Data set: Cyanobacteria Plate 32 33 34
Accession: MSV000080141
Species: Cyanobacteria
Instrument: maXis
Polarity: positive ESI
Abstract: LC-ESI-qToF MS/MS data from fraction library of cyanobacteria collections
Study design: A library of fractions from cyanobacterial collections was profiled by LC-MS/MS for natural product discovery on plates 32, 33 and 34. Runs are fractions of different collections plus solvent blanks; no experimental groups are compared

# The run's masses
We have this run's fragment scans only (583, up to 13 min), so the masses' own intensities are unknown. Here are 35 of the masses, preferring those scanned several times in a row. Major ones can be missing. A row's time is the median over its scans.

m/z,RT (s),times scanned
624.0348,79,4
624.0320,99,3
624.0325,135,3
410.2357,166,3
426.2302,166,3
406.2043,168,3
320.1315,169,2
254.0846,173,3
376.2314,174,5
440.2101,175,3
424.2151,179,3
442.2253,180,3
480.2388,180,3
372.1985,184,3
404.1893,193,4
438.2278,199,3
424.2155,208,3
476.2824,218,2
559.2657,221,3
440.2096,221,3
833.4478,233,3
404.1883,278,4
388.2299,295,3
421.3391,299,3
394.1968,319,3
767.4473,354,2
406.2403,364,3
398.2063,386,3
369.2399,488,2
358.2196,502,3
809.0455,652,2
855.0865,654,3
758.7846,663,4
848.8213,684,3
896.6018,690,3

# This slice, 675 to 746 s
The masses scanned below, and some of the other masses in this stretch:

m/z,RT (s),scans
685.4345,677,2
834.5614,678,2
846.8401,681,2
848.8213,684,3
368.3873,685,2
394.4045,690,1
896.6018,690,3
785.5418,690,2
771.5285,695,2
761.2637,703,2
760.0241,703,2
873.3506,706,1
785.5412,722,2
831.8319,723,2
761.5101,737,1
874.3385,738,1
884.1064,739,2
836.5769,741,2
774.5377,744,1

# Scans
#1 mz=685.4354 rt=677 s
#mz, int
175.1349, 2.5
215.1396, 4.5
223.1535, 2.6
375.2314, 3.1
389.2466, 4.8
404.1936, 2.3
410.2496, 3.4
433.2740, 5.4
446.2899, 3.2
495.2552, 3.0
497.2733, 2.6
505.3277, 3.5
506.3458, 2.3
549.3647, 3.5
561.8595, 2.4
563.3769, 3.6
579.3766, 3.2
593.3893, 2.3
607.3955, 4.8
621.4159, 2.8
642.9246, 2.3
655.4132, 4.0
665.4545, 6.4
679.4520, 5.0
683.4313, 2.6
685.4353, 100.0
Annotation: Best ion formula, uncertain: C42H63NaO4P+. Another ion of the same compound would help confirm this.

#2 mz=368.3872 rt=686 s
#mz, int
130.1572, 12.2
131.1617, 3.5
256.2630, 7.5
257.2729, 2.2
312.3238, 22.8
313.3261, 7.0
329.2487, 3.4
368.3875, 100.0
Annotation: Likely formula C24H49NO ([M+H]+, ion C24H50NO+). Likely class: Fatty Acyls.
Annotated peaks: 368.3875 precursor; 312.3238 C20H42NO+; 256.2630 C16H34NO+
Chance of each structure for C24H49NO [M+H]+: N,N-dibutylhexadecanamide, CCCCCCCCCCCCCCCC(=O)N(CCCC)CCCC: 0.29; CCCCCCCCCCCCCCCC(=O)N(CC(C)C)CC(C)C (in silico): 0.10; none of these: 0.61

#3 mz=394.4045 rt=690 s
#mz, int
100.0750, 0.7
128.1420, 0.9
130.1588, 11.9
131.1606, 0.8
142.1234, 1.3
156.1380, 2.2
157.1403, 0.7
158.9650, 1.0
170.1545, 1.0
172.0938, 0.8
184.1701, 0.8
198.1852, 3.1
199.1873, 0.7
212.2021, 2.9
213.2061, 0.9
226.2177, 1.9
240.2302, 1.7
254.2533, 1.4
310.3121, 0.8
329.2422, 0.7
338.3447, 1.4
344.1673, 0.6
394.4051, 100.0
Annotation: Likely formula C26H51NO ([M+H]+, ion C26H52NO+). Likely class: Fatty Acyls.
Annotated peaks: 394.4051 precursor; 310.3121 C20H40NO+; 226.2177 C14H28NO+; 212.2021 C13H26NO+; 198.1852 C12H24NO+; 184.1701 C11H22NO+; 170.1545 C10H20NO+; 156.1380 C9H18NO+; 142.1234 C8H16NO+; 130.1588 C8H20N+; 100.0750 C5H10NO+
Chance of each structure for C26H51NO [M+H]+: N-octyloctadec-9-enamide, CCCCCCCCC=CCCCCCCCC(=O)NCCCCCCCC: 0.47; N,N-dibutyloctadec-9-enamide, CCCCCCCCC=CCCCCCCCC(=O)N(CCCC)CCCC: 0.14; none of these: 0.39

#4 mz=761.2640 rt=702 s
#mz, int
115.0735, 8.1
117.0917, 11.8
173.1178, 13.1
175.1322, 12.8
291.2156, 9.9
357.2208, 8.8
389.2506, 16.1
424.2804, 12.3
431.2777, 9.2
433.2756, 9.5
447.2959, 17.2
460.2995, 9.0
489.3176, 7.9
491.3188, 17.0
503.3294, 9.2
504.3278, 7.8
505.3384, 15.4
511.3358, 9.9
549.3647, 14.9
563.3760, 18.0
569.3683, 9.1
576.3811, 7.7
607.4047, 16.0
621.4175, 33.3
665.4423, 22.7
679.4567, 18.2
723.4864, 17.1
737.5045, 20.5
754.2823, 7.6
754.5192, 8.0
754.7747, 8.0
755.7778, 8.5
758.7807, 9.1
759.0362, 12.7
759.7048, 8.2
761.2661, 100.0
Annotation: Fragments with one fitting formula: 173.1178 C9H17O3+, 117.0917 C6H13O2+.

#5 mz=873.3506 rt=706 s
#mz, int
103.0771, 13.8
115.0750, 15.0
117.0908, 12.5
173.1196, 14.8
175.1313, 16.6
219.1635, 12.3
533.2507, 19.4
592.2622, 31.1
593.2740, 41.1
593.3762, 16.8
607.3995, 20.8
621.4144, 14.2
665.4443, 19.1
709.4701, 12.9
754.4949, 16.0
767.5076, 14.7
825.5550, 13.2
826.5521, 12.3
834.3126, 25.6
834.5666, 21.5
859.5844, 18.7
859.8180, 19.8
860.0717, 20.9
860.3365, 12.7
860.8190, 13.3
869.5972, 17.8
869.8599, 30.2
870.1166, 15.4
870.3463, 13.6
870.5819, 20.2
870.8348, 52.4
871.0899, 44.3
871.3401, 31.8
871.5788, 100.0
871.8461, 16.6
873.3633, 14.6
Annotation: Unassigned.

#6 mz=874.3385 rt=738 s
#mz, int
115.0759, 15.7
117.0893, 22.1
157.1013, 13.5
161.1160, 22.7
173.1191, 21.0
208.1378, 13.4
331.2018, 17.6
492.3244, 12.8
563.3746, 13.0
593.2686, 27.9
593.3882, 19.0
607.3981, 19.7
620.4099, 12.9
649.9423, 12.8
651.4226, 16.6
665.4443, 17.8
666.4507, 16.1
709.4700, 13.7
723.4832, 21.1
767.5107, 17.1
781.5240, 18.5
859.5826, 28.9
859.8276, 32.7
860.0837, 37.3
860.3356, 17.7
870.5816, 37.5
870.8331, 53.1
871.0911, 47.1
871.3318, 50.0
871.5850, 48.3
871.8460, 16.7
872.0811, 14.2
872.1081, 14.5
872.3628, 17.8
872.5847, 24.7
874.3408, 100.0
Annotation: Fragments with one fitting formula: 157.1013 C12H13+, 115.0759 C6H11O2+.

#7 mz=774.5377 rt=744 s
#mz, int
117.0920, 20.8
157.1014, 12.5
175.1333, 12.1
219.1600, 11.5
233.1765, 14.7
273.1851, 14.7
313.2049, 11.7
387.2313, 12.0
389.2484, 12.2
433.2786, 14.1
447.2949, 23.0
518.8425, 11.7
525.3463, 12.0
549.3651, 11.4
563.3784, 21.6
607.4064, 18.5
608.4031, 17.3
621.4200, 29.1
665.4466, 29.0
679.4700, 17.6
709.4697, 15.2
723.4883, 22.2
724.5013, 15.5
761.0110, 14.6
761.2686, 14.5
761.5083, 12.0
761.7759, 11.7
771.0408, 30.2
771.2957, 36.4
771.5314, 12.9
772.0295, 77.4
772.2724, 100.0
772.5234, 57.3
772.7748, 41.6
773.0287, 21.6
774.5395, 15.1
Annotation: Fragments with one fitting formula: 157.1014 C12H13+, 117.0920 C6H13O2+.

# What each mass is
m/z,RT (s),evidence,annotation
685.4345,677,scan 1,tentatively C42H63NaO4P+
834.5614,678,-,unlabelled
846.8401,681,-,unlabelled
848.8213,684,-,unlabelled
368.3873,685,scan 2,probably C24H49NO [M+H]+
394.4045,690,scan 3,probably C26H51NO [M+H]+
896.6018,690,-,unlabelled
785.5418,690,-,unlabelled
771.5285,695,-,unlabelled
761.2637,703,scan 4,unlabelled
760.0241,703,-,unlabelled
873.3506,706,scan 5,unlabelled
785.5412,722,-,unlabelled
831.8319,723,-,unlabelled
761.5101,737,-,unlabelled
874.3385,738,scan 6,unlabelled
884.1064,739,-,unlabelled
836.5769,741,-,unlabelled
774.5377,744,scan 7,unlabelled